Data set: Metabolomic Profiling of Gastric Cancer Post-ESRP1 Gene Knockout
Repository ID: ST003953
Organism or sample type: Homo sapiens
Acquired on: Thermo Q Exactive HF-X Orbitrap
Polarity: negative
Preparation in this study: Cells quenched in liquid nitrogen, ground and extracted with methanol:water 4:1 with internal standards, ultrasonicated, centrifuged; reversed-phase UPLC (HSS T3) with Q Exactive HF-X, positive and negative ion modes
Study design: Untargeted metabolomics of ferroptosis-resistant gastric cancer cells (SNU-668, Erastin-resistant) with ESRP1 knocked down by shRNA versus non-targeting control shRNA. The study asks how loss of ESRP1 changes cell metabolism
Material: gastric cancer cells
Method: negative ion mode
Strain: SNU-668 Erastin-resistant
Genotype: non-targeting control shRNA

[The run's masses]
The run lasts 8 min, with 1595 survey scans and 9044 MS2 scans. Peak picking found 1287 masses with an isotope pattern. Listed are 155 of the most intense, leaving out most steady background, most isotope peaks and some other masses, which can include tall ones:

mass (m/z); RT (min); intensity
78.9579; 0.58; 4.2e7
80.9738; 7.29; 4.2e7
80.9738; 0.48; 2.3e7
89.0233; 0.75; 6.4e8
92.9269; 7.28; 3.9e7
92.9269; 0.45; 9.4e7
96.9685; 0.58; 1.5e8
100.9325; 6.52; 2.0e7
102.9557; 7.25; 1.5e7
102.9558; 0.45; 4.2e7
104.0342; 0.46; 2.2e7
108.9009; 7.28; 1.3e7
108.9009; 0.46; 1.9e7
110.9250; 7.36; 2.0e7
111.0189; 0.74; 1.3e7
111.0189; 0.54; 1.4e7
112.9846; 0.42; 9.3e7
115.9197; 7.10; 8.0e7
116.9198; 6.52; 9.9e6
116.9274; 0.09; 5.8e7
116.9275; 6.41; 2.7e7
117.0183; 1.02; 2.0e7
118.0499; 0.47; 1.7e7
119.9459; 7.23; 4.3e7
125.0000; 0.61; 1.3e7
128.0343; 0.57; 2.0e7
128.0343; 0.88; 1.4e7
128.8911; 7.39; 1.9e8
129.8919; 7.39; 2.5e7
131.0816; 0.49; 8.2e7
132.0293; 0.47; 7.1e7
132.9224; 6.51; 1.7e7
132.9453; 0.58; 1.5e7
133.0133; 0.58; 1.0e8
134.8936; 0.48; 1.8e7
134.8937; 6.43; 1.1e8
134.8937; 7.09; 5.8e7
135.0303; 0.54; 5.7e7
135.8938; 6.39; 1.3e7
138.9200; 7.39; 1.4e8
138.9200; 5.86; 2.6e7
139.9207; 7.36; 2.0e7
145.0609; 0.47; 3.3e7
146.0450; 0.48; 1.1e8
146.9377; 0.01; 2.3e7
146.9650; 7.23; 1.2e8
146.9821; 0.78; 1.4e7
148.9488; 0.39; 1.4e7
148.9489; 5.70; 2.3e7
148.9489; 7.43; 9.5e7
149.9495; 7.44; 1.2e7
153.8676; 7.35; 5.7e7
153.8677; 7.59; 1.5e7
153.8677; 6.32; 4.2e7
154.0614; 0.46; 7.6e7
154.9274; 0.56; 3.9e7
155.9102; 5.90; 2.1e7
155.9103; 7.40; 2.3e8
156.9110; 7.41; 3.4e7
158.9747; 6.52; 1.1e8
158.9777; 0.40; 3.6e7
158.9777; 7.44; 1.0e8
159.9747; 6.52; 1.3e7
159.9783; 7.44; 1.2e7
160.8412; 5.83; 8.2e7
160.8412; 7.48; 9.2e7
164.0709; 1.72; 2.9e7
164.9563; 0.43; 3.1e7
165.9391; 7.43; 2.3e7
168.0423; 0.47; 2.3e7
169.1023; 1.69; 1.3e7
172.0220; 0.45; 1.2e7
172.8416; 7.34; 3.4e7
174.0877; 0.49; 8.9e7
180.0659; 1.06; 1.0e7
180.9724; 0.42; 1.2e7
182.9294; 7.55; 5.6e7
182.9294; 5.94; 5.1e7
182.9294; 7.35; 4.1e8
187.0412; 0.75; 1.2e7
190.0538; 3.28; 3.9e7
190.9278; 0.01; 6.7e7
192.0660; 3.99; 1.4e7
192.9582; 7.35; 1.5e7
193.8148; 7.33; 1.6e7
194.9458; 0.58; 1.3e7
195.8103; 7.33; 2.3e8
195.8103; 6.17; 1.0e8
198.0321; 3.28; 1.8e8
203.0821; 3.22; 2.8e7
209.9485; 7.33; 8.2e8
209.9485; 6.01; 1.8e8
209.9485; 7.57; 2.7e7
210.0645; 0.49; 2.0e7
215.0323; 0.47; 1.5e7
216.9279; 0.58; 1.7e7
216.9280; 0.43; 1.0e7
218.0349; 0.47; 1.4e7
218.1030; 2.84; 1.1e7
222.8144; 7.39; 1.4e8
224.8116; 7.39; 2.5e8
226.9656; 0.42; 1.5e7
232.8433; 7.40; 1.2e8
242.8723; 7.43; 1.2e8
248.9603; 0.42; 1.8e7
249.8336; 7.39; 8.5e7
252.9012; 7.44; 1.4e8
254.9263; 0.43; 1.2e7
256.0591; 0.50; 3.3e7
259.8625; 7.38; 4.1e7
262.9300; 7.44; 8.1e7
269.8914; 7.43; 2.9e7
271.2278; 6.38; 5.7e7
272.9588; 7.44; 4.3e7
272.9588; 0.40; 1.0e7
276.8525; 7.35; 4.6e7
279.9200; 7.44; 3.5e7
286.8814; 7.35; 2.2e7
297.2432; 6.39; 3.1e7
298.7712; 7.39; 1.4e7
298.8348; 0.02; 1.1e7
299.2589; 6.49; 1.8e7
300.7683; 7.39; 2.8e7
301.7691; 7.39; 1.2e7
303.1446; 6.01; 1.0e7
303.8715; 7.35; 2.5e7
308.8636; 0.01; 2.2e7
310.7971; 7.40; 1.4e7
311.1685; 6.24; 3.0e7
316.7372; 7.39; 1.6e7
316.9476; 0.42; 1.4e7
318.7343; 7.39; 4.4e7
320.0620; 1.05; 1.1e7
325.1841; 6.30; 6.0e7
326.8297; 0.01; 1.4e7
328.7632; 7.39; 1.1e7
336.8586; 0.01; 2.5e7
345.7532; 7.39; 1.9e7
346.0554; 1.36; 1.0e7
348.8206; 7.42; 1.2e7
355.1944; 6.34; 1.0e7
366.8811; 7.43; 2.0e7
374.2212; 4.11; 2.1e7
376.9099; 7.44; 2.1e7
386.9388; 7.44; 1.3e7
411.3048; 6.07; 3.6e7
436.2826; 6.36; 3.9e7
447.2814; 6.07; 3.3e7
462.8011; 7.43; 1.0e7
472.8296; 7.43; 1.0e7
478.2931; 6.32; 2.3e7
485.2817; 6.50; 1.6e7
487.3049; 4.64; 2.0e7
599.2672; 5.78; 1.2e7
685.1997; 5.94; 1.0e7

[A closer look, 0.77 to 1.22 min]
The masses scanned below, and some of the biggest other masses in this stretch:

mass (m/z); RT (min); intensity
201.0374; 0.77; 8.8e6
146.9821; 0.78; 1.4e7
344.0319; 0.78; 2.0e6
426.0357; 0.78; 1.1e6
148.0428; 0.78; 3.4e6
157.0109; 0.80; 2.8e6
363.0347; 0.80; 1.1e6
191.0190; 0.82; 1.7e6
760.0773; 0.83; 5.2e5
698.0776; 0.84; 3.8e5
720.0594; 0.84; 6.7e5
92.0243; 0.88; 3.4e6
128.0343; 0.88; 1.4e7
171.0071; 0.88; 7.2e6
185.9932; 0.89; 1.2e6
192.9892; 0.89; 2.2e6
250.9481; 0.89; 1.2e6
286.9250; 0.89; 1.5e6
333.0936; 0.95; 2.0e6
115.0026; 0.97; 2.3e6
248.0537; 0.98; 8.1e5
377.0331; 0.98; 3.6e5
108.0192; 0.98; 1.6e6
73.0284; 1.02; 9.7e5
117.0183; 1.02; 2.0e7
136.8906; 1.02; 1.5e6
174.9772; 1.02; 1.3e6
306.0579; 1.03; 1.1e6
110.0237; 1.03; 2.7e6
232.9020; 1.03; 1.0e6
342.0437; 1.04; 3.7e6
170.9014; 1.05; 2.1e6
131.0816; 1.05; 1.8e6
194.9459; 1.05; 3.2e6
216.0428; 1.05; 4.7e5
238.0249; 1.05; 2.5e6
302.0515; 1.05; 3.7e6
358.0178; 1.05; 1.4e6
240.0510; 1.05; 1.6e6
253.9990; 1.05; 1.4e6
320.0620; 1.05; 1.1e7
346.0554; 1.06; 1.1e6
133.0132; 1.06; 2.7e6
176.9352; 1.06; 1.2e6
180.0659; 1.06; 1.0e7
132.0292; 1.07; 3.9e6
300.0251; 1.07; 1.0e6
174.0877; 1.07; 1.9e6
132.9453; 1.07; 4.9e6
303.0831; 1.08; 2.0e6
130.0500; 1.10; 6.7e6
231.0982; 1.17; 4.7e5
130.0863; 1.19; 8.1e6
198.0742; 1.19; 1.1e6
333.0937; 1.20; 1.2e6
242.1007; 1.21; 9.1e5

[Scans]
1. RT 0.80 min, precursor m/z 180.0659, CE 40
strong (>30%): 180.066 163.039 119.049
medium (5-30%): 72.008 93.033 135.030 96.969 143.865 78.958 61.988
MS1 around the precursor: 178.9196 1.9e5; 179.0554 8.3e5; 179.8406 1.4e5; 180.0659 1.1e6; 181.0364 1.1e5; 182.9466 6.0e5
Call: Composition C9H10NO3-; not identified further. Estimated probability 1.00. Class: Carboxylic acids and derivatives.
Peak assignments:
- 180.066 = precursor
- 163.039 = C9H7O3-
- 119.049 = C8H7O-
- 72.008 = C2H2NO2-

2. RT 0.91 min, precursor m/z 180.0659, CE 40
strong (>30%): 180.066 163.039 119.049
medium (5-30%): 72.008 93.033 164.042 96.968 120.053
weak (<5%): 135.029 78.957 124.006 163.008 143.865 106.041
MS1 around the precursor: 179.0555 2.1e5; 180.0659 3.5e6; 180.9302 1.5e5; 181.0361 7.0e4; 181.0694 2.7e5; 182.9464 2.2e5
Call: C9H11NO3, seen as [M-H]-. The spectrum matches Tyrosine, NC(Cc1ccc(O)cc1)C(=O)O (MSI level 2). Belongs to Organic acids and derivatives > Carboxylic acids and derivatives.
Peak assignments:
- 180.066 = precursor
- 163.039 = C9H7O3-
- 119.049 = C8H7O-
- 93.033 = C6H5O-
- 72.008 = C2H2NO2-

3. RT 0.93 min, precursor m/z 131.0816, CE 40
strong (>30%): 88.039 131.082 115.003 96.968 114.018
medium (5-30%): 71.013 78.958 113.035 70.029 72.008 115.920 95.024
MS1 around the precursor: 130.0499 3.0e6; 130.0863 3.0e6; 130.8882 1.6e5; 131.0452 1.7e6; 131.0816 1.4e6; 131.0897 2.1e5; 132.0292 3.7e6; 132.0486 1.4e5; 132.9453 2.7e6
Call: C5H11N2O2-; most likely C5H12N2O2 as [M-H]-. No structure assigned. The spectrum may be mixed.

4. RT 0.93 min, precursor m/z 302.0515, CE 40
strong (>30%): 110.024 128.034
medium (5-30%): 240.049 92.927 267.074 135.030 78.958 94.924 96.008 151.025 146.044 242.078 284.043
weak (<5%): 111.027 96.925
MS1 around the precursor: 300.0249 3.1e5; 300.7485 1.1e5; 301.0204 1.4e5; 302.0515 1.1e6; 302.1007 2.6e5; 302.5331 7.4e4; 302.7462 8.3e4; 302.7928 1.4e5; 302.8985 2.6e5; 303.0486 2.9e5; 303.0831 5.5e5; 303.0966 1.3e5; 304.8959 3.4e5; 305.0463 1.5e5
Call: C11H12NO9-; most likely C11H13NO9 as [M-H]-. No structure assigned. Estimated probability 0.91. Class: Carboxylic acids and derivatives. A better scan would help confirm this.
Chance of each structure for C11H13NO9 [M-H]-:
- 11% O=C(O)CCC(C(=O)O)N1C(=O)CC(O)(CC(=O)O)C1=O
- 10% O=C(O)C=C(CC(=O)NC(CCC(=O)O)C(=O)O)C(=O)O (in silico)
- 79% something else
Peak assignments:
- 240.049 = C10H10NO6-
- 146.044 = C5H8NO4-
- 135.030 = C4H7O5-
- 128.034 = C5H6NO3-
- 110.024 = C5H4NO2-
- 96.008 = C4H2NO2-

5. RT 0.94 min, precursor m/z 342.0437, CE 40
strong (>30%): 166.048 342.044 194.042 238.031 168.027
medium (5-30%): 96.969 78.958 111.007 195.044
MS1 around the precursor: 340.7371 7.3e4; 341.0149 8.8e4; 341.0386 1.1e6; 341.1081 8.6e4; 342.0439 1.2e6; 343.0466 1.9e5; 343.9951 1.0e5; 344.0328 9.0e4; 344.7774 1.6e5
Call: C11H13NNaO10-; most likely C11H15NO10 as [M+Na-2H]-. No structure assigned. Estimated probability 0.93. Class: Carboxylic acids and derivatives. This ion alone may not settle the call.
Peak assignments:
- 342.044 = precursor
- 238.031 = C8H9NNaO6-
- 194.042 = C7H9NNaO4-
- 168.027 = C5H7NNaO4-
- 166.048 = C6H9NNaO3-
- 111.007 = C5H3O3-

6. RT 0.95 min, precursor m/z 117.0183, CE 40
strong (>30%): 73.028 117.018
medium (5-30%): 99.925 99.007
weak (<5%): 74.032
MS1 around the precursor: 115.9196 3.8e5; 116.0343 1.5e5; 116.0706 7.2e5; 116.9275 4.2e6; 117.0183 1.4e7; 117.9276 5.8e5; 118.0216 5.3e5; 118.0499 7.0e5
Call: Neutral losses: H2O to 99.007, CO2 to 73.028. No formula scored well. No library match.

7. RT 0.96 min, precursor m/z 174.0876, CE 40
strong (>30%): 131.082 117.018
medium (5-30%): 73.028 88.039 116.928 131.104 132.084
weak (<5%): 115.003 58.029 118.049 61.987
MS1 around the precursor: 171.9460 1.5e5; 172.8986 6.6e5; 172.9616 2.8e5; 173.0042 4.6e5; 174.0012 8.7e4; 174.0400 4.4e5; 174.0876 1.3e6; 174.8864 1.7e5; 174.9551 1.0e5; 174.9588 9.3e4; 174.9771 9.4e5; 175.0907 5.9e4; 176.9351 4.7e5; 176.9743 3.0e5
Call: C6H12N3O3-; most likely C6H13N3O3 as [M-H]-. No structure assigned. Estimated probability 0.99. Class: Carboxylic acids and derivatives.
Peak assignments:
- 131.082 = C5H11N2O2-
- 88.039 = C3H6NO2-
- 73.028 = C3H5O2-
- 58.029 = C2H4NO-

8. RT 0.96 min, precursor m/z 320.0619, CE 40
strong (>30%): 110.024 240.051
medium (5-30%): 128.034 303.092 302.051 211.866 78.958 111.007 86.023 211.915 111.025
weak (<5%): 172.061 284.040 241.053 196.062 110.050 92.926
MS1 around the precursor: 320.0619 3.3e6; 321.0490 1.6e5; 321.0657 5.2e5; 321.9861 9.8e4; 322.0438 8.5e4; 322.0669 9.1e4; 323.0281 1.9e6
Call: Appears at about the same time as scan 5, and together they fit one molecule, C11H15NO10, as [M+Na-2H]- there and [M-H]- here. Without that clue: No formula scored well. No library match.

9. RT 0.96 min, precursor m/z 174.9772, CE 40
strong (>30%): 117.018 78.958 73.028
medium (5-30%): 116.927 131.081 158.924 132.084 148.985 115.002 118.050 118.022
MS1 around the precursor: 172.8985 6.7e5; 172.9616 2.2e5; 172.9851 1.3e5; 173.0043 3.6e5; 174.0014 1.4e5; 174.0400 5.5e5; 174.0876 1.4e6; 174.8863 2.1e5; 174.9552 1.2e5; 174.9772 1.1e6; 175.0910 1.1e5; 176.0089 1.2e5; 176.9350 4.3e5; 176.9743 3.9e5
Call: No formula scored well. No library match.

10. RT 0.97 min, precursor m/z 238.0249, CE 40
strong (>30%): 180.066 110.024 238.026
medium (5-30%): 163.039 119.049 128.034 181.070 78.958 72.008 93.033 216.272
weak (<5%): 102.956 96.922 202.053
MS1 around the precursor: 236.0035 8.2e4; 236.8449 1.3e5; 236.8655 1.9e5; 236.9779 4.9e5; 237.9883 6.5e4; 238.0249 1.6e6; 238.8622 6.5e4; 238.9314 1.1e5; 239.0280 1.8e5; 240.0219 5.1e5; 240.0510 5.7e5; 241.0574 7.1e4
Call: No formula scored well. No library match.

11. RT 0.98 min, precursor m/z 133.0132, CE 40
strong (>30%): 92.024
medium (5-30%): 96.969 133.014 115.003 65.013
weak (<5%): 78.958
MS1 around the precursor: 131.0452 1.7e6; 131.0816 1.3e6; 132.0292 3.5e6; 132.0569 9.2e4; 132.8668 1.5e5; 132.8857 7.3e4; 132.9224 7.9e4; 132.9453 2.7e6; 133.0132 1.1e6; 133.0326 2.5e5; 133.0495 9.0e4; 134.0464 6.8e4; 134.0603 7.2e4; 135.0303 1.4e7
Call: No formula scored well. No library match. The spectrum may be mixed.

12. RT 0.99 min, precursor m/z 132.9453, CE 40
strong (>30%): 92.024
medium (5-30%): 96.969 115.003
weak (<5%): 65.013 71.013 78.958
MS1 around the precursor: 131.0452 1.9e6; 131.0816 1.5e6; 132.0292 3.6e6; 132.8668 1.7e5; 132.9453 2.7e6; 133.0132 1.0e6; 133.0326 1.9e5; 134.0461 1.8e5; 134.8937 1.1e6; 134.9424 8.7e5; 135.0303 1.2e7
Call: Neutral losses: HCl to 96.969. No formula scored well. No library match.

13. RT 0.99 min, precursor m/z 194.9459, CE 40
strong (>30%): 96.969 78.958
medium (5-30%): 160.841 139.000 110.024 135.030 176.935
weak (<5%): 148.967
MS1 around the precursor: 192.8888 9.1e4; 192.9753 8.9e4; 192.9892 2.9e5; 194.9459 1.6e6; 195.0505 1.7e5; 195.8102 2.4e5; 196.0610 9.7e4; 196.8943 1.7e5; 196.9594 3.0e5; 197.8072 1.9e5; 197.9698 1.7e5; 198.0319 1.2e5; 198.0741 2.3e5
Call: Reads as inorganic or metal-containing ion. Estimated probability 0.80.

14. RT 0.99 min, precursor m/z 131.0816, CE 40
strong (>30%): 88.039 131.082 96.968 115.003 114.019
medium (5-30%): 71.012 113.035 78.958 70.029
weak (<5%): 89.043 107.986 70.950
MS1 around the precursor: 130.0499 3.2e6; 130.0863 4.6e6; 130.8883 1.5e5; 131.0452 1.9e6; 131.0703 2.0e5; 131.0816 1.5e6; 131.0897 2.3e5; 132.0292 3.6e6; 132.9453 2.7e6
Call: C5H11N2O2-; most likely C5H12N2O2 as [M-H]-. No structure assigned. The spectrum may be mixed.

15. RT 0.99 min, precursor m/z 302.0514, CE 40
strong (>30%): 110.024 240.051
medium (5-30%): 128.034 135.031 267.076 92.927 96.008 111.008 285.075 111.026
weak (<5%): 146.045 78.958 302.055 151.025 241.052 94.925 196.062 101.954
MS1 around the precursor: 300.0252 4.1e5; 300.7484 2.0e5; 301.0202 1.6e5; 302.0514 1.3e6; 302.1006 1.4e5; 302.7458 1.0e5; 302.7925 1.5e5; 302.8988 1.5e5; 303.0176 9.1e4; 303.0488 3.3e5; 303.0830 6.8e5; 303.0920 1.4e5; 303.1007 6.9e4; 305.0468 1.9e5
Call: C11H12NO9-; most likely C11H13NO9 as [M-H]-. No structure assigned. Estimated probability 0.91. Class: Carboxylic acids and derivatives. A better scan would help confirm this.
Chance of each structure for C11H13NO9 [M-H]-:
- 11% O=C(O)CCC(C(=O)O)N1C(=O)CC(O)(CC(=O)O)C1=O
- 10% O=C(O)C=C(CC(=O)NC(CCC(=O)O)C(=O)O)C(=O)O (in silico)
- 79% something else
Peak assignments:
- 146.045 = C5H8NO4-
- 135.031 = C7H5NO2-•
- 128.034 = C5H6NO3-
- 111.008 = C5H3O3-
- 110.024 = C5H4NO2-
- 96.008 = C4H2NO2-

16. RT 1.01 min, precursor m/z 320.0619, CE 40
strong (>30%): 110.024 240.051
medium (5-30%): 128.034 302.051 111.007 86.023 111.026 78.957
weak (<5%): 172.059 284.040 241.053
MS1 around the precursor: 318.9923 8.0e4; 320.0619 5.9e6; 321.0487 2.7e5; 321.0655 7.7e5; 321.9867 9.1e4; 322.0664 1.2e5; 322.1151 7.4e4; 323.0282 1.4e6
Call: Comes out with scan 5, and together they fit one molecule, C11H15NO10, as [M+Na-2H]- there and [M-H]- here. From this scan alone: Neutral losses: H2O to 302.051. No formula scored well. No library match.

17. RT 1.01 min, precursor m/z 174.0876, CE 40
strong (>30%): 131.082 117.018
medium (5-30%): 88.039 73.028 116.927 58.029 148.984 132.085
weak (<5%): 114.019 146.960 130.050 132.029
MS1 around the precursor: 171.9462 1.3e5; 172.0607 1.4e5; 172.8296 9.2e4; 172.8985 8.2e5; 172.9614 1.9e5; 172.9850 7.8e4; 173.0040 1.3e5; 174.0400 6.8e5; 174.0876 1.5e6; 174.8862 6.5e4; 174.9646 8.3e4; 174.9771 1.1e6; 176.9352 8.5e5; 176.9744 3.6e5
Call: C6H12N3O3-; most likely C6H13N3O3 as [M-H]-. No structure assigned. Estimated probability 0.99. Class: Carboxylic acids and derivatives.
Peak assignments:
- 131.082 = C5H11N2O2-
- 130.050 = C5H8NO3-
- 114.019 = C4H4NO3-
- 88.039 = C3H6NO2-
- 73.028 = C3H5O2-
- 58.029 = C2H4NO-

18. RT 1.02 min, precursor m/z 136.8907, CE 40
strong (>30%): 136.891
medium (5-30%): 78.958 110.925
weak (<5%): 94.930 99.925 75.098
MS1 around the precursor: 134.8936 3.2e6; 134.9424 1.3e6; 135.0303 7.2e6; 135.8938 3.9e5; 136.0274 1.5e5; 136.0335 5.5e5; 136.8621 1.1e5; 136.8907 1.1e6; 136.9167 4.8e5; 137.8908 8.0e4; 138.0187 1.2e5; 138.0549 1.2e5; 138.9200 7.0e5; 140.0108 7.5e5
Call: Reads as inorganic or metal-containing ion. Estimated probability 0.80.

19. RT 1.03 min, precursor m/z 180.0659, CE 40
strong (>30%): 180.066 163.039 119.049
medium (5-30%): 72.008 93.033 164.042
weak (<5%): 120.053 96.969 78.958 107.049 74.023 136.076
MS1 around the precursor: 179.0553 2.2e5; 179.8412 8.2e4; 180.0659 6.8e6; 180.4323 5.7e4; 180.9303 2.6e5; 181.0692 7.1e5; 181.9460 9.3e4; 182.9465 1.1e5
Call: [M-H]- of Tyrosine (C9H11NO3); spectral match. NC(Cc1ccc(O)cc1)C(=O)O. Compound class: Carboxylic acids and derivatives.
Peak assignments:
- 180.066 = precursor
- 163.039 = C9H7O3-
- 136.076 = C8H10NO-
- 119.049 = C8H7O-
- 107.049 = C7H7O-
- 93.033 = C6H5O-
- 74.023 = C2H4NO2- glycinate
- 72.008 = C2H2NO2-

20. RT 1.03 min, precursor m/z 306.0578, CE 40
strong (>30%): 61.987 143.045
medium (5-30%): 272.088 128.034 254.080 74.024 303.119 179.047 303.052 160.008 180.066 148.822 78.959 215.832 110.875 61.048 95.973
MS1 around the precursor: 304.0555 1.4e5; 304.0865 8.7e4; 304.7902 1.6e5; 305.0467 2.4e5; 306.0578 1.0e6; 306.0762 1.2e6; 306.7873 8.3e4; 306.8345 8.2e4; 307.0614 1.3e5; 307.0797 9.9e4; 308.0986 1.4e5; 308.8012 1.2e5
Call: No formula scored well. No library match. The spectrum may be mixed.

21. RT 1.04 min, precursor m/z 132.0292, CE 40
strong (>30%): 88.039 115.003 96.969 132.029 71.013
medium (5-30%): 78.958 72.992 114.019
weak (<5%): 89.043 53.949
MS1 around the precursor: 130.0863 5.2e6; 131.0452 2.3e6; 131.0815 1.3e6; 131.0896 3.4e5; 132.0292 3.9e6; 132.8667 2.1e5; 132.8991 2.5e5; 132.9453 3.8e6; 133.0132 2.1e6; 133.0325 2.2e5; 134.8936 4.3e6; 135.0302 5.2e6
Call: Tentatively Aspartic acid, NC(CC(=O)O)C(=O)O or a related isomer (C4H7NO4, [M-H]-). Estimated probability 0.58.
Chance of each structure for C4H7NO4 [M-H]-:
- 47% Aspartic acid, NC(CC(=O)O)C(=O)O
- 9% 4-amino-2-hydroxy-4-oxobutanoic acid, NC(=O)CC(O)C(=O)O
- 44% something else
Peak assignments:
- 132.029 = precursor
- 115.003 = C4H3O4-
- 114.019 = C4H4NO3-
- 88.039 = C3H6NO2-
- 72.992 = C2HO3-
- 71.013 = C3H3O2-

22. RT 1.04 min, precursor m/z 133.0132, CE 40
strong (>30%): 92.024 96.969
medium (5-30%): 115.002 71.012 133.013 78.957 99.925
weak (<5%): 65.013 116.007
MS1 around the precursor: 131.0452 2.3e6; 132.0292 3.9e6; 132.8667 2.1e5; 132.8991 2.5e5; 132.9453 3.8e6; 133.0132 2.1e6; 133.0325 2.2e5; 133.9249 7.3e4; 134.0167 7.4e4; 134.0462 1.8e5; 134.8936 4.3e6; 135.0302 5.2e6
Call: No formula scored well. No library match. The spectrum may be mixed.

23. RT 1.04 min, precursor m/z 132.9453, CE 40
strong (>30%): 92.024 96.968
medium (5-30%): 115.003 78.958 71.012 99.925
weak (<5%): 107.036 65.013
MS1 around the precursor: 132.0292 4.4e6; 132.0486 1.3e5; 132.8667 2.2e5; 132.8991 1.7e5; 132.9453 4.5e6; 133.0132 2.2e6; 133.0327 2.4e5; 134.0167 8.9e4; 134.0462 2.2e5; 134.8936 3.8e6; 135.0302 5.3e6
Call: Neutral losses: HCl to 96.968. No formula scored well. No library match.

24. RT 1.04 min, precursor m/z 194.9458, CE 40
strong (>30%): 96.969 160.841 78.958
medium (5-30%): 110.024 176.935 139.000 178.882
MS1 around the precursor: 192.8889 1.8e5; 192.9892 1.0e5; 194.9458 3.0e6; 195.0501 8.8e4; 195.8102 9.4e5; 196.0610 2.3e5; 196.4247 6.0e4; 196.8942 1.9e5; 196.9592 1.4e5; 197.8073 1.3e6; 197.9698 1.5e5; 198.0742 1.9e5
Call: Reads as inorganic or metal-containing ion. Estimated probability 0.80.

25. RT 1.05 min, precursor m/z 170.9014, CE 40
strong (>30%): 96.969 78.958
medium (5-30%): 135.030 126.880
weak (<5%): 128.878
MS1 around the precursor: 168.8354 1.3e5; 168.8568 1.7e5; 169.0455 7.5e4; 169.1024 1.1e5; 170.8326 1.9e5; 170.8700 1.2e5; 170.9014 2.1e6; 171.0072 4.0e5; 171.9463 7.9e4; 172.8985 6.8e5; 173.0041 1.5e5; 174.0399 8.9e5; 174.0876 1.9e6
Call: Reads as inorganic or metal-containing ion. Estimated probability 0.80.

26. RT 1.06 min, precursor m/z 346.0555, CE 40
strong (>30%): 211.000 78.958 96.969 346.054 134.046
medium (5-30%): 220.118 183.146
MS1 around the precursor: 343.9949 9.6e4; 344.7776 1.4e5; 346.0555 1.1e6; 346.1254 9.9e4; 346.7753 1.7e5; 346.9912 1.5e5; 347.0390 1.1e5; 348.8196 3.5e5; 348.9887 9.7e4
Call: Composition C10H13N5O7P-; not identified further. Estimated probability 1.00. Class: Purine nucleotides.
Peak assignments:
- 346.054 = precursor
- 96.969 = H2O4P-
- 78.958 = O3P-

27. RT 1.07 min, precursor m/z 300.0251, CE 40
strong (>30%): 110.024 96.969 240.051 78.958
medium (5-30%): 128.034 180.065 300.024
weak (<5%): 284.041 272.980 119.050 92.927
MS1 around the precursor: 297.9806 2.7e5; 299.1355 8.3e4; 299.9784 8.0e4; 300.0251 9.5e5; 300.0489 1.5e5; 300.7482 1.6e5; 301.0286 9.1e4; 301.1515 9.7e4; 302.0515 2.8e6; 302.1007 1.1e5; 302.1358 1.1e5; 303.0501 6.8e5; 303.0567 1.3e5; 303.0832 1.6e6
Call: No formula scored well. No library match.

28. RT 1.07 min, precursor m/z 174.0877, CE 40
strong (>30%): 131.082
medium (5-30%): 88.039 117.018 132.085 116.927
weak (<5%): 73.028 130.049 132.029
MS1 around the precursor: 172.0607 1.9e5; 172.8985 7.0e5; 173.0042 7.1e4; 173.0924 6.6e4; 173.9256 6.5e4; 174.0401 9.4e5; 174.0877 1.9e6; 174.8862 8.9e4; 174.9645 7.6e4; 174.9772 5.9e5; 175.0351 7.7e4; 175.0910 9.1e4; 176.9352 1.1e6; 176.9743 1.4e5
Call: C6H12N3O3-; most likely C6H13N3O3 as [M-H]-. No structure assigned. Estimated probability 1.00. Class: Carboxylic acids and derivatives.
Peak assignments:
- 131.082 = C5H11N2O2-
- 130.049 = C5H8NO3-
- 88.039 = C3H6NO2-
- 73.028 = C3H5O2-

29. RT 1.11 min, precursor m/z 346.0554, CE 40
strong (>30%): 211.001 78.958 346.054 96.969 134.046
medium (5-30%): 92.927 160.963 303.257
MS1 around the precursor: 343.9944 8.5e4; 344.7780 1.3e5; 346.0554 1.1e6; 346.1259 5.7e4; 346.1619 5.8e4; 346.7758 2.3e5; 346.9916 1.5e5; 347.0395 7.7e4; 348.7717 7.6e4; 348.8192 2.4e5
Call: Composition C10H13N5O7P-; not identified further. Estimated probability 1.00. Class: Purine nucleotides.
Peak assignments:
- 346.054 = precursor
- 160.963 = C4H2O5P-
- 134.046 = C5H4N5-
- 96.969 = H2O4P-
- 78.958 = O3P-

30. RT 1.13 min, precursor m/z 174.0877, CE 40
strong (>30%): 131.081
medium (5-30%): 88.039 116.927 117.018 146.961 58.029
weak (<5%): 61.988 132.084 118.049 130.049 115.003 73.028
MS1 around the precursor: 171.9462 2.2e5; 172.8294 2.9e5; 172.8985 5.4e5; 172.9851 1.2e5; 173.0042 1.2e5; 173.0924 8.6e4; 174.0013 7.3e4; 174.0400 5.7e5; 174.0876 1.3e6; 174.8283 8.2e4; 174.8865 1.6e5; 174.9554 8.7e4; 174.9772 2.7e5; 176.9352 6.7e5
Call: C6H12N3O3-; most likely C6H13N3O3 as [M-H]-. No structure assigned. Estimated probability 0.99. Class: Carboxylic acids and derivatives.
Peak assignments:
- 131.081 = C5H11N2O2-
- 118.049 = C4H8NO3-
- 88.039 = C3H6NO2-
- 58.029 = C2H4NO-

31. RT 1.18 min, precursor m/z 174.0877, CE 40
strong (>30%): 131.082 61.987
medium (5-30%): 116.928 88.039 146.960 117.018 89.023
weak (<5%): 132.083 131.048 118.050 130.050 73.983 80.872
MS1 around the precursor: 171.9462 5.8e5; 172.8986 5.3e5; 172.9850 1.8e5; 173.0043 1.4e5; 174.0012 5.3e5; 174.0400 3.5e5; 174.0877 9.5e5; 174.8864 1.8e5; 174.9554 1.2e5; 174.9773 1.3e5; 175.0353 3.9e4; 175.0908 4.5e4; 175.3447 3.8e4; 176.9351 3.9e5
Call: Composition C6H12N3O3-; not identified further. Estimated probability 0.98. Class: Carboxylic acids and derivatives.
Peak assignments:
- 131.082 = C5H11N2O2-
- 130.050 = C5H8NO3-
- 118.050 = C4H8NO3-
- 89.023 = C3H5O3-
- 88.039 = C3H6NO2-

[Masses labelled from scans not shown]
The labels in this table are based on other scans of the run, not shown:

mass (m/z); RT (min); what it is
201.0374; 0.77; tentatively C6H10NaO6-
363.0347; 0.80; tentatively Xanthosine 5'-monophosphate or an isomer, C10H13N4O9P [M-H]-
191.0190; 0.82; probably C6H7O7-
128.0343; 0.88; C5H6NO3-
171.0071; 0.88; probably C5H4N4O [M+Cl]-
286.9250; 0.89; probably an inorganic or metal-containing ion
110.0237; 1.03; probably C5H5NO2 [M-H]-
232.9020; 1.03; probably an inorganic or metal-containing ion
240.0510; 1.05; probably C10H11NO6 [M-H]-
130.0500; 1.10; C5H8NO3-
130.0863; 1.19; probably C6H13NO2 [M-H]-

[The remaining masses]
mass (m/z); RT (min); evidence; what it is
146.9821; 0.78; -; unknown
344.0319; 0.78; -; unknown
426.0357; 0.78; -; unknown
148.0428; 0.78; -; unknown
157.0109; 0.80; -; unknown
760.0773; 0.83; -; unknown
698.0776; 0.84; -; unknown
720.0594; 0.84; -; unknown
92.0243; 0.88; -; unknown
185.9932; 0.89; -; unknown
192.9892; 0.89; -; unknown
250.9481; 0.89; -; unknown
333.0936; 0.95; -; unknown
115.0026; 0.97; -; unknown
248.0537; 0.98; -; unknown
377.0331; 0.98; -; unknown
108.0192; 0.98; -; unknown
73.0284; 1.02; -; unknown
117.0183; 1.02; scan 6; unknown
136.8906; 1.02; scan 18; probably an inorganic or metal-containing ion
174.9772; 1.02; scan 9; unknown
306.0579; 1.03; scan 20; unknown
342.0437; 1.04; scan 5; probably C11H15NO10 [M+Na-2H]-
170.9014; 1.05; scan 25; probably an inorganic or metal-containing ion
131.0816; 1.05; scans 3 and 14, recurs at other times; probably C5H12N2O2 [M-H]- (the spectrum may be mixed) (perhaps background, or a peak's tail)
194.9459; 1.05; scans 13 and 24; probably an inorganic or metal-containing ion
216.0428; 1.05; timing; probably [M+Cl]- of the molecule that gives 180.0659 (putatively Tyrosine)
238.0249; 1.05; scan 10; unknown
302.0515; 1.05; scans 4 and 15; probably C11H13NO9 [M-H]-
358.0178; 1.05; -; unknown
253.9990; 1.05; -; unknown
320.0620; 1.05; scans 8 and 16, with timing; probably [M-H]- of the molecule that gives 342.0437 (C11H15NO10)
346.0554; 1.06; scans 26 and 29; C10H13N5O7P-
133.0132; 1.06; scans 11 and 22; unknown
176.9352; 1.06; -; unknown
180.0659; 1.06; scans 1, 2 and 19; putatively Tyrosine, C9H11NO3 [M-H]-
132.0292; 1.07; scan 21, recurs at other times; tentatively Aspartic acid or an isomer, C4H7NO4 [M-H]- (perhaps background, or a peak's tail)
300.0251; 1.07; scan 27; unknown
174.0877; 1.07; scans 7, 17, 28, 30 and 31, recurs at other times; probably C6H13N3O3 [M-H]- (perhaps background, or a peak's tail)
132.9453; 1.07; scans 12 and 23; unknown
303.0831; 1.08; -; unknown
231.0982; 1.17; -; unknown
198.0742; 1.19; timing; probably [M-H+HCOONa]- of the molecule that gives 130.0863 (C6H13NO2)
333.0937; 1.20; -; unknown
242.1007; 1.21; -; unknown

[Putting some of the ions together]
- At 1.04 min, 2 masses probably come from one molecule, C11H15NO10: 342.0437 [M+Na-2H]- and 320.0620 [M-H]-.
- At 1.06 min, 2 masses probably come from one molecule, putatively Tyrosine (C9H11NO3): 180.0659 [M-H]- and 216.0428 [M+Cl]-.
- At 1.19 min, 2 masses probably come from one molecule, C6H13NO2: 130.0863 [M-H]- and 198.0742 [M-H+HCOONa]-.